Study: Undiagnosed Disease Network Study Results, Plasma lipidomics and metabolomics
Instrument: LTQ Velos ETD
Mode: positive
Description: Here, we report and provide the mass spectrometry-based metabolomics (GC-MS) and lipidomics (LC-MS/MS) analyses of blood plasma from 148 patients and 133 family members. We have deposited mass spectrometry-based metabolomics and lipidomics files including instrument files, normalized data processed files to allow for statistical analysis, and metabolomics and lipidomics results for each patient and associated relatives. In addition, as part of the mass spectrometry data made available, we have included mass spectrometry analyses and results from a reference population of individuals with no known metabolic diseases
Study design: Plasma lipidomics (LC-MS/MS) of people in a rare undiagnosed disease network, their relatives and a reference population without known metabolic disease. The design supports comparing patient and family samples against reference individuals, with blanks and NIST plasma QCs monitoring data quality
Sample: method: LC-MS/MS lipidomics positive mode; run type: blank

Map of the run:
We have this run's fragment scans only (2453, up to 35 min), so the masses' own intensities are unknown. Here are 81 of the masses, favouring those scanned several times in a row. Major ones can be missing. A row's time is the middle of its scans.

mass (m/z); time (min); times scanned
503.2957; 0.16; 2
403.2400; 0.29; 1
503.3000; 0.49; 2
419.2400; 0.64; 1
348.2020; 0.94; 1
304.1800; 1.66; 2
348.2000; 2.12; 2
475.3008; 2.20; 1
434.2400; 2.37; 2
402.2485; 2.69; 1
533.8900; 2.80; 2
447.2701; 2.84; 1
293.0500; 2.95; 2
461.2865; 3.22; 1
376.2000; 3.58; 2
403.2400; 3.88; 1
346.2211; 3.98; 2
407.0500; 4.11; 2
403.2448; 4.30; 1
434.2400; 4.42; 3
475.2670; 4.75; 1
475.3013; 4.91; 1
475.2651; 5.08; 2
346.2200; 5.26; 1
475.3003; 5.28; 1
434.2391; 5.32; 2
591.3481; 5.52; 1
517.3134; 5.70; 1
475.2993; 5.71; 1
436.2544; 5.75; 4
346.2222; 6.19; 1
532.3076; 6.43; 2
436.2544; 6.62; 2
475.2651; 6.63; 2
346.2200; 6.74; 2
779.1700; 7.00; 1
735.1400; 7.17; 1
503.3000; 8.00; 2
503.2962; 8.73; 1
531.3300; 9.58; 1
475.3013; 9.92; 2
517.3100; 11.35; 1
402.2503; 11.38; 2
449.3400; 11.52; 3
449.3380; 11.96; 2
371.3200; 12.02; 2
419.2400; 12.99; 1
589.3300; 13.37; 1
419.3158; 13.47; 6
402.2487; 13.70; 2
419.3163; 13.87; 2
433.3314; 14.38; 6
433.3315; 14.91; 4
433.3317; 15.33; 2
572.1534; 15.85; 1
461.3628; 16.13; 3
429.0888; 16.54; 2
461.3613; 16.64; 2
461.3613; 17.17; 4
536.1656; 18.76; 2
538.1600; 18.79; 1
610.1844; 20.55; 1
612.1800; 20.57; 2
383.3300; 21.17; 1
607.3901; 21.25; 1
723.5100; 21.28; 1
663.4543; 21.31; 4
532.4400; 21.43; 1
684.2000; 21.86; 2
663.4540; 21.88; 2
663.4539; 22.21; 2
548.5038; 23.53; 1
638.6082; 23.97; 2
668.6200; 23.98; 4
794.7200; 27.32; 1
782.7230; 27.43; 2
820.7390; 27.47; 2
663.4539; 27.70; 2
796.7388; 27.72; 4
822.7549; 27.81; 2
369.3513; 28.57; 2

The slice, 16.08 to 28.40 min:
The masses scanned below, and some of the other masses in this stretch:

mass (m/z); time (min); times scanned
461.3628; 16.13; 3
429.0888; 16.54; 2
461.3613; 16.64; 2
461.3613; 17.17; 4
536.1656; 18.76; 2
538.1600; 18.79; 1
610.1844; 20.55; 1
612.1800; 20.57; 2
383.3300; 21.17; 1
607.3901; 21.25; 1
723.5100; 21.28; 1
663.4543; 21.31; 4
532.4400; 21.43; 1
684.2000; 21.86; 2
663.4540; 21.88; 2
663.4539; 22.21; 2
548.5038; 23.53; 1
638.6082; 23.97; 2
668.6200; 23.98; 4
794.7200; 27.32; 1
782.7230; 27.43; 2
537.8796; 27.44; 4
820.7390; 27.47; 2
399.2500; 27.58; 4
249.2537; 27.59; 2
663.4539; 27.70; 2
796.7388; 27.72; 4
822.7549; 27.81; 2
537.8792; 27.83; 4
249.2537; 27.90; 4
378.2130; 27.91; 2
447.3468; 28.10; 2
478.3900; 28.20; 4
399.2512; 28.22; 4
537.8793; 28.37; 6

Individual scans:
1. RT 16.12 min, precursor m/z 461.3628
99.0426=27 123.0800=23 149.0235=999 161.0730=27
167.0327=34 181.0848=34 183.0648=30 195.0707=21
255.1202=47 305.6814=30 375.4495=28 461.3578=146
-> Likely formula C29H48O4 ([M+H]+, ion C29H49O4+). Estimated probability 0.86. Class: Benzene and substituted derivatives. This scan alone may not settle the call.
Chance of each structure for C29H48O4 [M+H]+: 1-O-decyl 2-O-undecyl benzene-1,2-dicarboxylate, CCCCCCCCCCCOC(=O)c1ccccc1C(=O)OCCCCCCCCCC, p=0.13; 2-henicosoxycarbonylbenzoic acid, CCCCCCCCCCCCCCCCCCCCCOC(=O)c1ccccc1C(=O)O, p=0.08; not listed, p=0.79
Assigned peaks: 461.3578 precursor; 149.0235 C8H5O3+

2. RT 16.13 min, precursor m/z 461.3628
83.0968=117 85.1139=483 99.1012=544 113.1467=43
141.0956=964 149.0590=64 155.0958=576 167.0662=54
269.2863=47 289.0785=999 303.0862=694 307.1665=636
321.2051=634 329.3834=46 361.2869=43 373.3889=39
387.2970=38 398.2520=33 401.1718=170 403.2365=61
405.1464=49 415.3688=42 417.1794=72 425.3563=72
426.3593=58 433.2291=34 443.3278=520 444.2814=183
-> Best ion formula, uncertain: C29H49O4+. This scan alone may not settle the call. Much of the strong signal is not assigned to this ion.

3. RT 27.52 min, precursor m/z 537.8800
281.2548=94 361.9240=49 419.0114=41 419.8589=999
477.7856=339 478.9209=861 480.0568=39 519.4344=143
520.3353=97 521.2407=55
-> Reads as inorganic or metal-containing ion. This scan alone may not settle the call. Estimated probability 0.78.

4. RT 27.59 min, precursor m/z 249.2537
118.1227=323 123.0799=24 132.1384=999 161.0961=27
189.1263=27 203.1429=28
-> Small ions: 132.1384 C7H18NO+, 118.1227 C6H16NO+.

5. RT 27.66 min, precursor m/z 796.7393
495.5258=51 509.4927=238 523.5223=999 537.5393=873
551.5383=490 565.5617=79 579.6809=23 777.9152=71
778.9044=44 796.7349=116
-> Best ion formula, uncertain: C49H98NO6+. This scan alone may not settle the call. Much of the strong signal is not assigned to this ion.

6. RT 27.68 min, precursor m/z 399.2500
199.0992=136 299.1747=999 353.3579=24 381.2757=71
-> Ion formula C18H40O7P+; adduct and structure open. This scan alone may not settle the call.

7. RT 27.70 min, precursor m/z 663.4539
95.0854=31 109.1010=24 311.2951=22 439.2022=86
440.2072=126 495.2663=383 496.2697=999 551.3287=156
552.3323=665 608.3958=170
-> Likely Tris(2,4-di-tert-butylphenyl)phosphate, CC(C)(C)c1ccc(OP(=O)(Oc2ccc(C(C)(C)C)cc2C(C)(C)C)Oc2ccc(C(C)(C)C)cc2C(C)(C)C)c(C(C)(C)C)c1 (C42H63O4P, [M+H]+).

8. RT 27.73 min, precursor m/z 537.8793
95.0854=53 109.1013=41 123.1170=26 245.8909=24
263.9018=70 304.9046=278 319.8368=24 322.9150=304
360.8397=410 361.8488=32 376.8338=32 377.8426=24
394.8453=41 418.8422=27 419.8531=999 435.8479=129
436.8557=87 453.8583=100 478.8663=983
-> Reads as inorganic or metal-containing ion. Estimated probability 0.80.

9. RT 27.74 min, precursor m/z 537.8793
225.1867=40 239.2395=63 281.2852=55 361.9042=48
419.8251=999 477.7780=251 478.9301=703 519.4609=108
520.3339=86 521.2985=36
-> Reads as inorganic or metal-containing ion. Estimated probability 0.65.

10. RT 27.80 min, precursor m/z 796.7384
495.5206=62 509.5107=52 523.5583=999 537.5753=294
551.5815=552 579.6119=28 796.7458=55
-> Best ion formula, uncertain: C49H98NO6+. This scan alone may not settle the call.

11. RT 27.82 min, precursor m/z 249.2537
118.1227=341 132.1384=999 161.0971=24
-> Small ions: 132.1384 C7H18NO+, 118.1227 C6H16NO+.

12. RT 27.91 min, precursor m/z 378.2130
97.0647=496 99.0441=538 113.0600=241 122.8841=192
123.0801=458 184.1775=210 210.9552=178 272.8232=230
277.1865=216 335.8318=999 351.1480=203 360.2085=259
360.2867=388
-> Small ions: 113.0600 C6H9O2+, 99.0441 C5H7O2+, 97.0647 C6H9O+.

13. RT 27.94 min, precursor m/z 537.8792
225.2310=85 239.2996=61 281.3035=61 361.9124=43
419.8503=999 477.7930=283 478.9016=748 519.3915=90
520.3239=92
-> Reads as inorganic or metal-containing ion. This scan alone may not settle the call. Estimated probability 0.78.

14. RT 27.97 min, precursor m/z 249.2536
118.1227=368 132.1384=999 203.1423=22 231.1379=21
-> Small ions: 132.1384 C7H18NO+, 118.1227 C6H16NO+.

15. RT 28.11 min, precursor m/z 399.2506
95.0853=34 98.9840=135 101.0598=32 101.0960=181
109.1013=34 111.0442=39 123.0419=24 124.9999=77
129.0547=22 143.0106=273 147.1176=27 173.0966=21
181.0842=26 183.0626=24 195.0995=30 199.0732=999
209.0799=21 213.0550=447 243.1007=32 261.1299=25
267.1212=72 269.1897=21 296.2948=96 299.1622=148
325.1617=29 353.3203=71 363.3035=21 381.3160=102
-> [M+H]+ of C18H39O7P; probably Tri(butoxyethyl)phosphate, CCCCOCCOP(=O)(OCCOCCCC)OCCOCCCC or a near isomer. Estimated probability 0.87. Class: Organic phosphoric acids and derivatives.
Chance of each structure for C18H39O7P [M+H]+: Tri(butoxyethyl)phosphate, CCCCOCCOP(=O)(OCCOCCCC)OCCOCCCC, p=0.41; not listed, p=0.59
Assigned peaks: 299.1622 C12H28O6P+; 199.0732 C6H16O5P+; 143.0106 C2H8O5P+; 124.9999 C2H6O4P+; 101.0960 C6H13O+; 98.9840 H4O4P+

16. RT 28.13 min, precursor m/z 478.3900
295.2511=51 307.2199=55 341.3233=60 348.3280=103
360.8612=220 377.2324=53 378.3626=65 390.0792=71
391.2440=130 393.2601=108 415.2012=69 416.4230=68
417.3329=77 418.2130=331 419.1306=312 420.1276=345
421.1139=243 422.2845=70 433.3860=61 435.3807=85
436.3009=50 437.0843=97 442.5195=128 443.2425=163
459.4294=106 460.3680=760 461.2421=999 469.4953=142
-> Best ion formula, uncertain: C29H52NO4+. This scan alone may not settle the call. Much of the strong signal is not assigned to this ion.

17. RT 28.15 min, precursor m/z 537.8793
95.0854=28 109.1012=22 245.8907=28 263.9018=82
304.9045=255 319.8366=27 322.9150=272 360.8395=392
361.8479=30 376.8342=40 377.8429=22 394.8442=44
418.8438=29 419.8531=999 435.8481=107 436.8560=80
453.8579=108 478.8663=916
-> Reads as inorganic or metal-containing ion. Estimated probability 0.80.

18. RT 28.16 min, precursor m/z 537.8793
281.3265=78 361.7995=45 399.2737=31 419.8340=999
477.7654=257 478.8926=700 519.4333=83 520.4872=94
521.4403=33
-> Reads as inorganic or metal-containing ion. This scan alone may not settle the call. Estimated probability 0.78.

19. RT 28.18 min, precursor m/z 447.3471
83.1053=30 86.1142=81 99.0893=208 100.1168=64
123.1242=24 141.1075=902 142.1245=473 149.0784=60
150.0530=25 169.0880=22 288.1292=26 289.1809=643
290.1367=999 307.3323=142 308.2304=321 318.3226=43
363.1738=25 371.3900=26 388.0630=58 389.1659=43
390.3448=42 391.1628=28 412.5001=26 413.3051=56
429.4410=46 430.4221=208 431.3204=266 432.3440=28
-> Best ion formula, uncertain: C28H47O4+. This scan alone may not settle the call. Much of the strong signal is not assigned to this ion.

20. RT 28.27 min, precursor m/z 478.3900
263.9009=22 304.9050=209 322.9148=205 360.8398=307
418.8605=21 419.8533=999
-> Best ion formula, uncertain: C29H52NO4+. This scan alone may not settle the call. Much of the strong signal is not assigned to this ion.

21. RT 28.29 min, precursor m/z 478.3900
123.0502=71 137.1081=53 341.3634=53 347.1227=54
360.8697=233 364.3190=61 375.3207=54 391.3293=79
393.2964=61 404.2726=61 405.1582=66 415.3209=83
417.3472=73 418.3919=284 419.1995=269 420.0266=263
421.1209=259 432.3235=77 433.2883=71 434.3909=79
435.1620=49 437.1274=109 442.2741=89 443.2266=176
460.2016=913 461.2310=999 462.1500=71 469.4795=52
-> Best ion formula, uncertain: C29H52NO4+. This scan alone may not settle the call.

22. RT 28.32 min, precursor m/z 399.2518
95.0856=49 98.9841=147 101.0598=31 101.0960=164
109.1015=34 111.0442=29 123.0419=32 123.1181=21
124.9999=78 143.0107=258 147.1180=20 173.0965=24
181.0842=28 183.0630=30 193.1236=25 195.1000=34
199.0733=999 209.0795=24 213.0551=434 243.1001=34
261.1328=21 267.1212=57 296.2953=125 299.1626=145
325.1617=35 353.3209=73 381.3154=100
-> [M+H]+ of C18H39O7P; probably Tri(butoxyethyl)phosphate, CCCCOCCOP(=O)(OCCOCCCC)OCCOCCCC or a near isomer. Estimated probability 0.87. Class: Organic phosphoric acids and derivatives.
Chance of each structure for C18H39O7P [M+H]+: Tri(butoxyethyl)phosphate, CCCCOCCOP(=O)(OCCOCCCC)OCCOCCCC, p=0.41; not listed, p=0.59
Assigned peaks: 299.1626 C12H28O6P+; 199.0733 C6H16O5P+; 143.0107 C2H8O5P+; 124.9999 C2H6O4P+; 101.0960 C6H13O+; 98.9841 H4O4P+; 95.0856 C7H11+

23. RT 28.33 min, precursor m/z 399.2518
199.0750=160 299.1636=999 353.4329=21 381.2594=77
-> Ranked ion formulas (unconfirmed): C25H35O4+ 0.57. Top candidate: [M+H]+ of C25H34O4. Assuming C25H35O4+: fragments: 299.1636 C19H23O3+, 199.0750 C13H11O2+.

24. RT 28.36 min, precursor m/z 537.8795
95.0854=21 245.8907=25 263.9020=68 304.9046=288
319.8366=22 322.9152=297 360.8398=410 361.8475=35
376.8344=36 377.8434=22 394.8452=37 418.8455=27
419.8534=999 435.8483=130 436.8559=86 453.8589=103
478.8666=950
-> Reads as inorganic or metal-containing ion. Estimated probability 0.80.

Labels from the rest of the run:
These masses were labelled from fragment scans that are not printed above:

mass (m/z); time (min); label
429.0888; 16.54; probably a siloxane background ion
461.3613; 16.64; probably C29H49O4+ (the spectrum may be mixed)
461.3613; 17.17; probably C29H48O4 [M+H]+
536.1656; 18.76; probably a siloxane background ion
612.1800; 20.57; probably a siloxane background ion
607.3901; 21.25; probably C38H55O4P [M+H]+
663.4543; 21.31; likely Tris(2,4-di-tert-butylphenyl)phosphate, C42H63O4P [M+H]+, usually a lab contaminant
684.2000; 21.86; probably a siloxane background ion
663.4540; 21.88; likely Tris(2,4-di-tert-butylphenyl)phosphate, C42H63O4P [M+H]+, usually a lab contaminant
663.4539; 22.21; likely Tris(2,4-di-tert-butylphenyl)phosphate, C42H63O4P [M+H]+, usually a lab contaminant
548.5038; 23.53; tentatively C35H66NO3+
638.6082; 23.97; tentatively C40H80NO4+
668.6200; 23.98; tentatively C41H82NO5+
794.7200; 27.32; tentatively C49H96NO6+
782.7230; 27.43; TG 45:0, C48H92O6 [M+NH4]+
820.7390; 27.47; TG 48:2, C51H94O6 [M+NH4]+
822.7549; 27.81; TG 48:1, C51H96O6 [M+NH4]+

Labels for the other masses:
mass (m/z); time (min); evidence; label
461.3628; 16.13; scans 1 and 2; probably C29H48O4 [M+H]+
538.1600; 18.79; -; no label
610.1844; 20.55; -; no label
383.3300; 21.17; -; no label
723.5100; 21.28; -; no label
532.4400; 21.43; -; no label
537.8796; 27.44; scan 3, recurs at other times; probably an inorganic or metal-containing ion (perhaps background, or a peak's tail)
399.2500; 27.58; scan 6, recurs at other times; probably C18H40O7P+ (perhaps background, or a peak's tail)
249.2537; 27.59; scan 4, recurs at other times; no label (perhaps background, or a peak's tail)
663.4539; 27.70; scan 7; likely Tris(2,4-di-tert-butylphenyl)phosphate, C42H63O4P [M+H]+, usually a lab contaminant
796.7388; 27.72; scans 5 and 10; tentatively C49H98NO6+ (the spectrum may be mixed)
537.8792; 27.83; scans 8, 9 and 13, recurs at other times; probably an inorganic or metal-containing ion (perhaps background, or a peak's tail)
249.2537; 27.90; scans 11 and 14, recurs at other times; no label (perhaps background, or a peak's tail)
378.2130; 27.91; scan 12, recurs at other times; no label (perhaps background, or a peak's tail)
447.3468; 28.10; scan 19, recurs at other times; tentatively C28H47O4+ (the spectrum may be mixed) (perhaps background, or a peak's tail)
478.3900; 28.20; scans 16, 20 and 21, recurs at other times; tentatively C29H52NO4+ (the spectrum may be mixed) (perhaps background, or a peak's tail)
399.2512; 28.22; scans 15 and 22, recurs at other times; likely Tri(butoxyethyl)phosphate or an isomer, C18H39O7P [M+H]+, usually a lab contaminant (perhaps background, or a peak's tail)
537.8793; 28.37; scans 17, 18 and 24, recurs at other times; probably an inorganic or metal-containing ion (perhaps background, or a peak's tail)